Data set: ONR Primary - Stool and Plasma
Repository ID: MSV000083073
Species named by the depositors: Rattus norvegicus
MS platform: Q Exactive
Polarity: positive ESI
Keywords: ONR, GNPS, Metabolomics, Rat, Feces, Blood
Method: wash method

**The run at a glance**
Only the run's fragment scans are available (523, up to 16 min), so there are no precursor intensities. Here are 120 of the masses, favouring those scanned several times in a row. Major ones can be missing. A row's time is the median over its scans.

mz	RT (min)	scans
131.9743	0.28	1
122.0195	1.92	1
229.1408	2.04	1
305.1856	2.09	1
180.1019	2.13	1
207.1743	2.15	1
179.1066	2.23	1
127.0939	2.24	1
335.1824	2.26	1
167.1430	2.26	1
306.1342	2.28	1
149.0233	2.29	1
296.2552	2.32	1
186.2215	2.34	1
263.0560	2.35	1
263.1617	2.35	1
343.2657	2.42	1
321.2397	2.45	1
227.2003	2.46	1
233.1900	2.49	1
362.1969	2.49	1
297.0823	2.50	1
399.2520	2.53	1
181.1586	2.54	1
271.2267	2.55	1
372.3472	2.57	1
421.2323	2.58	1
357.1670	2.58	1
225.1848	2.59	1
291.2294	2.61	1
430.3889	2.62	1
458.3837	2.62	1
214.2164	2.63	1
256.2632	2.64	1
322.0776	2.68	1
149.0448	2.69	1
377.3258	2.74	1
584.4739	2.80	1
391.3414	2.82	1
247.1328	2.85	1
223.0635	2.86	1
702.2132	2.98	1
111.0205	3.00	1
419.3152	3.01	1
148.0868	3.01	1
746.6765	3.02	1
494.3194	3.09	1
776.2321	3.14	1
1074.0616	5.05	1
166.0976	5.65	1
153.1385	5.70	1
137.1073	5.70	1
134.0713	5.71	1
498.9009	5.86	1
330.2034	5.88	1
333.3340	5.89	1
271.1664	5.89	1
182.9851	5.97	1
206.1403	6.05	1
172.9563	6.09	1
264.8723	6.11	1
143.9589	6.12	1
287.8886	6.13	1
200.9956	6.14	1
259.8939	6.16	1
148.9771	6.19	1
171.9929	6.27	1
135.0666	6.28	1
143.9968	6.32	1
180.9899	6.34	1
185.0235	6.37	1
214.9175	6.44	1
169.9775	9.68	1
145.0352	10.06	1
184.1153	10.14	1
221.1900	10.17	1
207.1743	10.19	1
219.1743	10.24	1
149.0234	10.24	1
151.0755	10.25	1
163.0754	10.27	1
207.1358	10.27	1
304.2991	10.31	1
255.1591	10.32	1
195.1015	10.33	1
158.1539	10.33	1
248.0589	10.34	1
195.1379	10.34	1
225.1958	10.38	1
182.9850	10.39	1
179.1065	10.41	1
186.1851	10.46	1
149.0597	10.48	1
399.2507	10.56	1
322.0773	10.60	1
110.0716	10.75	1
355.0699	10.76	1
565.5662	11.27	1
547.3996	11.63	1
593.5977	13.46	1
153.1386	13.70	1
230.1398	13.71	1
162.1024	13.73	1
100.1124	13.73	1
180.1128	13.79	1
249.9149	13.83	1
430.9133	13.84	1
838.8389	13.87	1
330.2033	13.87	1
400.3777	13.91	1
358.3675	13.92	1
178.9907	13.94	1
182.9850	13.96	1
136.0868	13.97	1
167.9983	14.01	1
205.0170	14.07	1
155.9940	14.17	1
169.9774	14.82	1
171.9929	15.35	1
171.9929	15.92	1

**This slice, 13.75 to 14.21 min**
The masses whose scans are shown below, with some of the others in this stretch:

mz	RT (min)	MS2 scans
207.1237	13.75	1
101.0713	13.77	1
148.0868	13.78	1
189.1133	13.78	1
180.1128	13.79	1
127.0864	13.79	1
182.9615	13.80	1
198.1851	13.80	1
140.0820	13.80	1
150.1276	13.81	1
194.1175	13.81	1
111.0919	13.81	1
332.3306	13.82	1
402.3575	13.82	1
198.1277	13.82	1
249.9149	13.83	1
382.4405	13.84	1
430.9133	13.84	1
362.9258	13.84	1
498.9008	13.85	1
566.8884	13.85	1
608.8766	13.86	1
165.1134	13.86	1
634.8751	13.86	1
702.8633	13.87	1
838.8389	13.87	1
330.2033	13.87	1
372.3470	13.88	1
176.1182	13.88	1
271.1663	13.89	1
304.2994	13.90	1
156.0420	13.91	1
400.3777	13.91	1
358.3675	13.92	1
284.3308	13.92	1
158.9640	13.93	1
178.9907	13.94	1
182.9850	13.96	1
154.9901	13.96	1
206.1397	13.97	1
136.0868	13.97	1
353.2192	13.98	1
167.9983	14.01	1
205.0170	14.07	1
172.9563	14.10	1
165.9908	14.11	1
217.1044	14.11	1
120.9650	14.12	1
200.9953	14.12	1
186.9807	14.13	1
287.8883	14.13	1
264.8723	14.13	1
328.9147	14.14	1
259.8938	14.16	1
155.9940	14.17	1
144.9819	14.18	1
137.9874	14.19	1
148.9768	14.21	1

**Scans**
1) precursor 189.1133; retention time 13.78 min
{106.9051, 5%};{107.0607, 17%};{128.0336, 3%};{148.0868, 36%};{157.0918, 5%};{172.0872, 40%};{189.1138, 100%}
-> Ion formula C10H13N4+; adduct and structure open. (p = 0.99).
Annotated peaks:
  m/z 189.1138 C10H13N4+ precursor
  m/z 172.0872 C10H10N3+ (NH3 lost)
  m/z 148.0868 C8H10N3+ (C2H3N lost)
  m/z 107.0607 C6H7N2+ (C4H6N2 lost)

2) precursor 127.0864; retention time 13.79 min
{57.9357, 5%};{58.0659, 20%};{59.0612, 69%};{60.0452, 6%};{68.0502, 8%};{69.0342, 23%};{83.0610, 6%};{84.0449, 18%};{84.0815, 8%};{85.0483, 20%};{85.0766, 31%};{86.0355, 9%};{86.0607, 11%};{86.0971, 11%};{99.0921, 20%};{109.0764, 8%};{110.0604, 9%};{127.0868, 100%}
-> Ion formula C6H11N2O+; adduct and structure open. (p = 1.00).
Annotated peaks:
  m/z 127.0868 C6H11N2O+ precursor
  m/z 110.0604 C6H8NO+ (NH3 lost)
  m/z 109.0764 C6H9N2+ (H2O lost)
  m/z 99.0921 C5H11N2+ (CO lost)
  m/z 86.0607 C4H8NO+ (C2H3N lost)
  m/z 85.0766 C4H9N2+ (C2H2O lost)
  m/z 84.0815 C5H10N+ (HNCO lost)
  m/z 84.0449 C4H6NO+ (C2H5N lost)
  m/z 83.0610 C4H7N2+ (C2H4O lost)
  m/z 69.0342 C4H5O+ (C2H6N2 lost)
  m/z 68.0502 C4H6N+ (C2H5NO lost)
  m/z 60.0452 C2H6NO+ (C4H5N lost)
  m/z 59.0612 C2H7N2+ (C4H4O lost)
  m/z 58.0659 C3H8N+ (C3H3NO lost)

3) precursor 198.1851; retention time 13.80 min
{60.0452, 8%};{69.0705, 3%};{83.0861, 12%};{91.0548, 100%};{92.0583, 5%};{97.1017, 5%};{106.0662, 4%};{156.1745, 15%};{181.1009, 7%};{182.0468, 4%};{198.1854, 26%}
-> C12H24NO+; most likely C12H23NO as [M+H]+. No structure assigned. (p = 0.84).
Annotated peaks:
  m/z 198.1854 C12H24NO+ precursor
  m/z 156.1745 C10H22N+ (C2H2O lost)
  m/z 97.1017 C7H13+ (C5H11NO lost)
  m/z 91.0548 C7H7+
  m/z 83.0861 C6H11+ (C6H13NO lost)
  m/z 60.0452 C2H6NO+ (C10H18 lost)

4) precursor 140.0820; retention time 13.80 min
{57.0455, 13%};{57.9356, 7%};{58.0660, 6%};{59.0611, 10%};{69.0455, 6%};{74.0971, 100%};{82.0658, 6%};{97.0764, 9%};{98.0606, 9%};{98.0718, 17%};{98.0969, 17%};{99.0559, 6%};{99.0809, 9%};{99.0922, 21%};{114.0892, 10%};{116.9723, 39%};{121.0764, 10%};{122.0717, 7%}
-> C6H10N3O+; most likely C6H9N3O as [M+H]+. No structure assigned.

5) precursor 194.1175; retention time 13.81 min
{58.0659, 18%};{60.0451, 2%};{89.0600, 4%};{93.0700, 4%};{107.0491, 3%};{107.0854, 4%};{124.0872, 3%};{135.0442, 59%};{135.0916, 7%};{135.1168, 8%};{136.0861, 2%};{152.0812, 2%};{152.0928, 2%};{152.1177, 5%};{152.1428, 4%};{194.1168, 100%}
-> Precursor loses C3H9N to 135.0442. Formula candidates: C11H16NO2+, score 0.52. The first would be C11H15NO2 as [M+H]+. Assuming C11H16NO2+: fragments: 135.1168 C10H15+, 135.0442 C8H7O2+, 107.0854 C8H11+, 107.0491 C7H7O+, 93.0700 C7H9+, 58.0659 C3H8N+. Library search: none.

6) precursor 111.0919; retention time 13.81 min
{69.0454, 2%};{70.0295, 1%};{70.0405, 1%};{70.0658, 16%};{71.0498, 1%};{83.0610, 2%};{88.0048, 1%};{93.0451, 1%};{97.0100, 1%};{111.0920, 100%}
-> Ion formula C6H11N2+; adduct and structure open. (p = 0.99).
Annotated peaks:
  m/z 111.0920 C6H11N2+ precursor
  m/z 83.0610 C4H7N2+ (C2H4 lost)
  m/z 70.0658 C4H8N+ (C2H3N lost)
  m/z 69.0454 C3H5N2+ (C3H6 lost)

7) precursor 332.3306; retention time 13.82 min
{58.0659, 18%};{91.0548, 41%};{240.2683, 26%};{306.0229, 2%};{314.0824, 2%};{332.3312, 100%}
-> Tentatively Benzyl-dimethyl-tetradecylammonium, CCCCCCCCCCCCCC[N+](C)(C)Cc1ccccc1 or a related isomer (C23H42N, [M]+). (p = 0.62). Class: Benzene and substituted derivatives.
Annotated peaks:
  m/z 332.3312 C23H42N+ precursor
  m/z 91.0548 C7H7+
  m/z 58.0659 C3H8N+

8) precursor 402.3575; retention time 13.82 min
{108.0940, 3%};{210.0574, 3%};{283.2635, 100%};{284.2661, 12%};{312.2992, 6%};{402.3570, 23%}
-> Ion formula probably C23H48NO4+. (p = 0.76).
Annotated peaks:
  m/z 402.3570 C23H48NO4+ precursor
  m/z 283.2635 C18H35O2+ (C5H13NO2 lost)

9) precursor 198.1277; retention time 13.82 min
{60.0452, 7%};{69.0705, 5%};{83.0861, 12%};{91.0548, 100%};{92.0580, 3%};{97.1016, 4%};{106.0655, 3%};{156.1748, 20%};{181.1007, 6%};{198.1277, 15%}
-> Ion formula C14H16N+; adduct and structure open. (p = 1.00).
Annotated peaks:
  m/z 198.1277 C14H16N+ precursor
  m/z 91.0548 C7H7+ (C7H9N lost)
  m/z 83.0861 C6H11+ (C8H5N lost)
  m/z 69.0705 C5H9+ (C9H7N lost)

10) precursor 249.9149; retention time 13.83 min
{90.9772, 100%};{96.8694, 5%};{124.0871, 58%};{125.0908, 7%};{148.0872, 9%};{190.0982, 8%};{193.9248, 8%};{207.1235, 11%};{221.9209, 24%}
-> Reads as inorganic or metal-containing ion. A better scan would help confirm this. (p = 0.78)

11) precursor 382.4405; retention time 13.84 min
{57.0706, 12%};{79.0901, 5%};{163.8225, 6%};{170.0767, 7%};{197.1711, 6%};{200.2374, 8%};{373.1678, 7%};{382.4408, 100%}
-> Ion formula C26H56N+; adduct and structure open.

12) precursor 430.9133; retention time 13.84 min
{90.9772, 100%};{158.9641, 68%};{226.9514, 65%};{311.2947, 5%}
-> Reads as salt cluster ion. (p = 0.84)

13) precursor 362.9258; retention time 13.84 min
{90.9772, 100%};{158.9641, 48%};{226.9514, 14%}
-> Reads as salt cluster ion. (p = 0.94)

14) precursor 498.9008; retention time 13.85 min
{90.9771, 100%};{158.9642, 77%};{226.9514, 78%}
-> Reads as salt cluster ion. (p = 0.96)

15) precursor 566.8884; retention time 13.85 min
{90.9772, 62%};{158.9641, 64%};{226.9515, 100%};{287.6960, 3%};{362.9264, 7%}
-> Reads as salt cluster ion. (p = 0.80)

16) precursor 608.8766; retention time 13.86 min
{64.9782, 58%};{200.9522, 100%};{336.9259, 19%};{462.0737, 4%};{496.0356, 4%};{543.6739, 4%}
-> Reads as inorganic or metal-containing ion. (p = 0.80)

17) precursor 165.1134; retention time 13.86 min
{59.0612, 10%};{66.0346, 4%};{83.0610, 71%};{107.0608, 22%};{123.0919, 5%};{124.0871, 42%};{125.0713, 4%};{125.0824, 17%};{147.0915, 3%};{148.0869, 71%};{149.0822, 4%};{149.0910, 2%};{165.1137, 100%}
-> Ion formula C8H13N4+; adduct and structure open. (p = 1.00).
Annotated peaks:
  m/z 165.1137 C8H13N4+ precursor
  m/z 149.0822 C7H9N4+ (CH4 lost)
  m/z 148.0869 C8H10N3+ (NH3 lost)
  m/z 125.0824 C5H9N4+ (C3H4 lost)
  m/z 124.0871 C6H10N3+ (C2H3N lost)
  m/z 123.0919 C7H11N2+ (CH2N2 lost)
  m/z 107.0608 C6H7N2+ (C2H6N2 lost)
  m/z 83.0610 C4H7N2+ (C4H6N2 lost)
  m/z 66.0346 C4H4N+ (C4H9N3 lost)
  m/z 59.0612 C2H7N2+ (C6H6N2 lost)

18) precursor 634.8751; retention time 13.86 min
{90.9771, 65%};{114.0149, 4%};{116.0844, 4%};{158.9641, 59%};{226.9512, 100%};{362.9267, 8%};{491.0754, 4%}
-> Reads as salt cluster ion. (p = 0.80)

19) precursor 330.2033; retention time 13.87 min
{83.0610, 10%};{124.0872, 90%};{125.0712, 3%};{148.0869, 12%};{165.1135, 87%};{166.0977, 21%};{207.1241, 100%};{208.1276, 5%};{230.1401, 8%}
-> Ion formula probably C16H24N7O+. This ion alone may not settle the call. (p = 0.62).
Annotated peaks:
  m/z 230.1401 C12H16N5+ (C4H8N2O lost)
  m/z 207.1241 C10H15N4O+ (C6H9N3 lost)
  m/z 166.0977 C8H12N3O+ (C8H12N4 lost)
  m/z 165.1135 C8H13N4+ (C8H11N3O lost)
  m/z 148.0869 C8H10N3+ (C8H14N4O lost)
  m/z 124.0872 C6H10N3+
  m/z 83.0610 C4H7N2+

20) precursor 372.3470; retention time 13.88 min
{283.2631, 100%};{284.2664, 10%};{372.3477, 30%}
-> Ion formula C22H46NO3+; adduct and structure open.

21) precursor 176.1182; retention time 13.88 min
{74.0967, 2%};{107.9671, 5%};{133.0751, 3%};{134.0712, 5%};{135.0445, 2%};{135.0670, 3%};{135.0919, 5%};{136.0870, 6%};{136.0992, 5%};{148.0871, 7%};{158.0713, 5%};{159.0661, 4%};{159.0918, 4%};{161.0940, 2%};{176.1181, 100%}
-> Ion formula C10H14N3+; adduct and structure open. (p = 0.99).
Annotated peaks:
  m/z 176.1181 C10H14N3+ precursor
  m/z 159.0918 C10H11N2+ (NH3 lost)
  m/z 148.0871 C8H10N3+ (C2H4 lost)
  m/z 136.0992 C8H12N2+•
  m/z 136.0870 C7H10N3+ (C3H4 lost)
  m/z 135.0919 C8H11N2+ (C2H3N lost)
  m/z 134.0712 C7H8N3+ (C3H6 lost)

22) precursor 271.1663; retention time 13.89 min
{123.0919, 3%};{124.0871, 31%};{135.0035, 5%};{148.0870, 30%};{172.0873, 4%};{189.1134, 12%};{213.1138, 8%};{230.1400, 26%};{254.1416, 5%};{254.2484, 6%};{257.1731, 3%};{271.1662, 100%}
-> Ion formula probably C14H19N6+. (p = 0.58).
Annotated peaks:
  m/z 271.1662 C14H19N6+ precursor
  m/z 254.1416 C14H16N5+ (NH3 lost)
  m/z 230.1400 C12H16N5+ (C2H3N lost)
  m/z 213.1138 C12H13N4+ (C2H6N2 lost)
  m/z 189.1134 C10H13N4+ (C4H6N2 lost)
  m/z 172.0873 C10H10N3+ (C4H9N3 lost)
  m/z 148.0870 C8H10N3+ (C6H9N3 lost)
  m/z 124.0871 C6H10N3+ (C8H9N3 lost)
  m/z 123.0919 C7H11N2+ (C7H8N4 lost)

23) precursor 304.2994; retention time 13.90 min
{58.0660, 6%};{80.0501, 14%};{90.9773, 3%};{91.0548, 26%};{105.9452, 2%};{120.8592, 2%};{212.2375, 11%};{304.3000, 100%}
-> Benzododecinium, CCCCCCCCCCCC[N+](C)(C)Cc1ccccc1 or a close isomer (C21H38N, [M]+). (p = 0.92).
Annotated peaks:
  m/z 304.3000 C21H38N+ precursor
  m/z 212.2375 C14H30N+ (C7H8 lost)
  m/z 91.0548 C7H7+
  m/z 80.0501 C5H6N+
  m/z 58.0660 C3H8N+
Possible structures for C21H38N [M]+ (probability):
  Benzododecinium, CCCCCCCCCCCC[N+](C)(C)Cc1ccccc1 0.46
  not listed 0.54

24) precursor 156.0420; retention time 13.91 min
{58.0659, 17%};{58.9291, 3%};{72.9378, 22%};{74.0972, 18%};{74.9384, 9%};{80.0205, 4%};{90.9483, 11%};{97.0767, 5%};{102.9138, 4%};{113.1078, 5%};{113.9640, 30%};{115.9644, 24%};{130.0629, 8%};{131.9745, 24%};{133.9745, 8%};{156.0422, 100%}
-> Reads as inorganic or metal-containing ion. A better scan would help confirm this. (p = 0.78)

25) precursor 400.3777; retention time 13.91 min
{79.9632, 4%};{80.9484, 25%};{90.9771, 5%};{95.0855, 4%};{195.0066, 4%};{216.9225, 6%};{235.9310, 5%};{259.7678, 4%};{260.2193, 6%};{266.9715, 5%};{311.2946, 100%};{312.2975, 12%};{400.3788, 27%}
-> Formula candidates: C24H50NO3+, score 0.27. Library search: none.

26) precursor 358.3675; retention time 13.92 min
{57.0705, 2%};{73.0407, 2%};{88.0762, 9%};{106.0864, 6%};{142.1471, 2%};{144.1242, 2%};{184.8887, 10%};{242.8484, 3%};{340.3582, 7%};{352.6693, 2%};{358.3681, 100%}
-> Ion formula C22H48NO2+; adduct and structure open. (p = 0.92).
Annotated peaks:
  m/z 358.3681 C22H48NO2+ precursor
  m/z 340.3582 C22H46NO+ (H2O lost)
  m/z 106.0864 C4H12NO2+
  m/z 88.0762 C4H10NO+
  m/z 57.0705 C4H9+

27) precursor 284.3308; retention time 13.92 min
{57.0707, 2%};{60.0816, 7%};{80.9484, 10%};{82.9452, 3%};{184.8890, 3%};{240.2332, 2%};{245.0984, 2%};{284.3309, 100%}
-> Ion formula probably C19H42N+.

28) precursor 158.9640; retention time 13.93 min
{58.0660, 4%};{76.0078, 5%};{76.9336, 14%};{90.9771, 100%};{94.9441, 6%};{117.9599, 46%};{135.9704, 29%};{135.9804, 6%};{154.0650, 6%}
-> Reads as salt cluster ion. (p = 0.80)

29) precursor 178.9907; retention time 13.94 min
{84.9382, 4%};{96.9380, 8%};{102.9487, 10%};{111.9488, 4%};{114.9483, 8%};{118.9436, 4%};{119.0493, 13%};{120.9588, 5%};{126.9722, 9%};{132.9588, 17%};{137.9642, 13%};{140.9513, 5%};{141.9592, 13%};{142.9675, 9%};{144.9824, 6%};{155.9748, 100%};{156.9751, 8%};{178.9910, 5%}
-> Reads as inorganic or metal-containing ion. (p = 0.80)

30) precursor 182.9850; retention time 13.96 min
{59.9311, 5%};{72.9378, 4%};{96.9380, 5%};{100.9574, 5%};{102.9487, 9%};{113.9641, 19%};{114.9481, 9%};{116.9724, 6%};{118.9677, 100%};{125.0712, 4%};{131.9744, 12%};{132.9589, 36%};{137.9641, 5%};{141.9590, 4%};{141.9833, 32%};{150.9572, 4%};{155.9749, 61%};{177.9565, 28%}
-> Reads as inorganic or metal-containing ion. (p = 0.80)

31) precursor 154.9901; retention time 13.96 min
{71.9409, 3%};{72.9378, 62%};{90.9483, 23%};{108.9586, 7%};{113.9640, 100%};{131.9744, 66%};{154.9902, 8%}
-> Reads as inorganic or metal-containing ion. (p = 0.80)

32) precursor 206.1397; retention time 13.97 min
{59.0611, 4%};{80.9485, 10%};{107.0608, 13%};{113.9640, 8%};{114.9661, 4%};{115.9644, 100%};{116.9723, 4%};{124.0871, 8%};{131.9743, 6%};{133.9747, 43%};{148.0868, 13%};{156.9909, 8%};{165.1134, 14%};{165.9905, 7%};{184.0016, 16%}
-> Ion formula probably C10H16N5+. This ion alone may not settle the call. Much of the strong signal is not assigned to this ion.

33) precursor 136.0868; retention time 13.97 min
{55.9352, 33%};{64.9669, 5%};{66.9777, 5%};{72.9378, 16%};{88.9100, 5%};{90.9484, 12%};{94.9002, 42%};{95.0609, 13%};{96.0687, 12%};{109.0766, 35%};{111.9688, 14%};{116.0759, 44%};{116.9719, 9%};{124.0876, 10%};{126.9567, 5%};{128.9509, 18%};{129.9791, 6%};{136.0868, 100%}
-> Ion formula probably C7H10N3+. This spectrum alone may not be enough to confirm it.

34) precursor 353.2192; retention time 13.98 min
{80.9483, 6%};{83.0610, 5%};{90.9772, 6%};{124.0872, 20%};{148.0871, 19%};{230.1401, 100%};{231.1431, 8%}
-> Low-mass fragments fit 148.0871 C8H10N3+, 124.0872 C6H10N3+, 83.0610 C4H7N2+. No confident formula. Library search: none.

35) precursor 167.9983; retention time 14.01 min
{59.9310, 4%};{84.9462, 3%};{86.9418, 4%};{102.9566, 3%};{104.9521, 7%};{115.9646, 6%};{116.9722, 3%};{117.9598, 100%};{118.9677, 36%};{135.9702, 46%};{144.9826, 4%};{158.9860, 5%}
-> Reads as inorganic or metal-containing ion. (p = 0.80)

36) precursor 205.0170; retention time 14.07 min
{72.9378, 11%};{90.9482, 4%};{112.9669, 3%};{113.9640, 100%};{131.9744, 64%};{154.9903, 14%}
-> Reads as inorganic or metal-containing ion. (p = 0.80)

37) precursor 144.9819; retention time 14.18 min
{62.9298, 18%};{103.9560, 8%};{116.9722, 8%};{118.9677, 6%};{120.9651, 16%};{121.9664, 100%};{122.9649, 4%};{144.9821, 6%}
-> Reads as inorganic or metal-containing ion. (p = 0.80)

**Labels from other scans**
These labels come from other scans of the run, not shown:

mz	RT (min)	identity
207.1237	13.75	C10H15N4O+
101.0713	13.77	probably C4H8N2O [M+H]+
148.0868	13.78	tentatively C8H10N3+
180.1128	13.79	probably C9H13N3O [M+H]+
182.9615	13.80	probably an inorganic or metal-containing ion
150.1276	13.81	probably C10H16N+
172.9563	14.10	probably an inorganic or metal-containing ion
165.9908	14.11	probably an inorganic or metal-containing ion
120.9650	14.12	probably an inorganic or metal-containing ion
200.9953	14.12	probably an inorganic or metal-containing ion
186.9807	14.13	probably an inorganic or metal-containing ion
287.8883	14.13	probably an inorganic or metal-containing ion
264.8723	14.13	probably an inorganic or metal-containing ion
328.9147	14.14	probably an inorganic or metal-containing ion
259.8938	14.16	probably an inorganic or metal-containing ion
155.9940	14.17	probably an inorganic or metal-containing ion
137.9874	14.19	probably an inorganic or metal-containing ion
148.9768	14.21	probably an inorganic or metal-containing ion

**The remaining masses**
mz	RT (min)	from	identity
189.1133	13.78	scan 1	C10H13N4+
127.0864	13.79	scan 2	C6H11N2O+
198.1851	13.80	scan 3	probably C12H23NO [M+H]+
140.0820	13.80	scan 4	probably C6H9N3O [M+H]+
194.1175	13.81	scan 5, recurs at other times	unassigned (perhaps background, or a peak's tail)
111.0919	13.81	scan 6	C6H11N2+
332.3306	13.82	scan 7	tentatively Benzyl-dimethyl-tetradecylammonium or an isomer, C23H42N [M]+, usually a lab contaminant
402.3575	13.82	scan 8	tentatively C23H48NO4+
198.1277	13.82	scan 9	C14H16N+
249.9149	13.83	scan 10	probably an inorganic or metal-containing ion
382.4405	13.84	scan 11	probably C26H56N+
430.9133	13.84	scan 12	probably a salt cluster ion
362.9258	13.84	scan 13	probably a salt cluster ion
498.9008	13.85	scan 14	probably a salt cluster ion
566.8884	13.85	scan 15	probably a salt cluster ion
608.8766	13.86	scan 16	probably an inorganic or metal-containing ion
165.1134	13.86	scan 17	C8H13N4+
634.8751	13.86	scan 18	probably a salt cluster ion
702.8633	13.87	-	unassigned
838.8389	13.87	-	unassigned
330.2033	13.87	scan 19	tentatively C16H24N7O+
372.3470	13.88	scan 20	probably C22H46NO3+
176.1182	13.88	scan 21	C10H14N3+
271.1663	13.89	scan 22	tentatively C14H19N6+
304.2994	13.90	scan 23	Benzododecinium or an isomer, C21H38N [M]+, usually a lab contaminant
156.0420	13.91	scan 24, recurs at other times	probably an inorganic or metal-containing ion (perhaps background, or a peak's tail)
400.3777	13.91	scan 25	unassigned
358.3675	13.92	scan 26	C22H48NO2+
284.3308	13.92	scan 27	tentatively C19H42N+
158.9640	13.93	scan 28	probably a salt cluster ion
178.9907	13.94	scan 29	probably an inorganic or metal-containing ion
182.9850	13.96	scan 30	probably an inorganic or metal-containing ion
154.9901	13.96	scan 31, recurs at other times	probably an inorganic or metal-containing ion (perhaps background, or a peak's tail)
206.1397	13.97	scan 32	tentatively C10H16N5+ (the spectrum may be mixed)
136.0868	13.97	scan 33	tentatively C7H10N3+
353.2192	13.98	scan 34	unassigned
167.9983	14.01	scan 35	probably an inorganic or metal-containing ion
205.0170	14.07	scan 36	probably an inorganic or metal-containing ion
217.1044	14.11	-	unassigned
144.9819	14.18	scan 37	probably an inorganic or metal-containing ion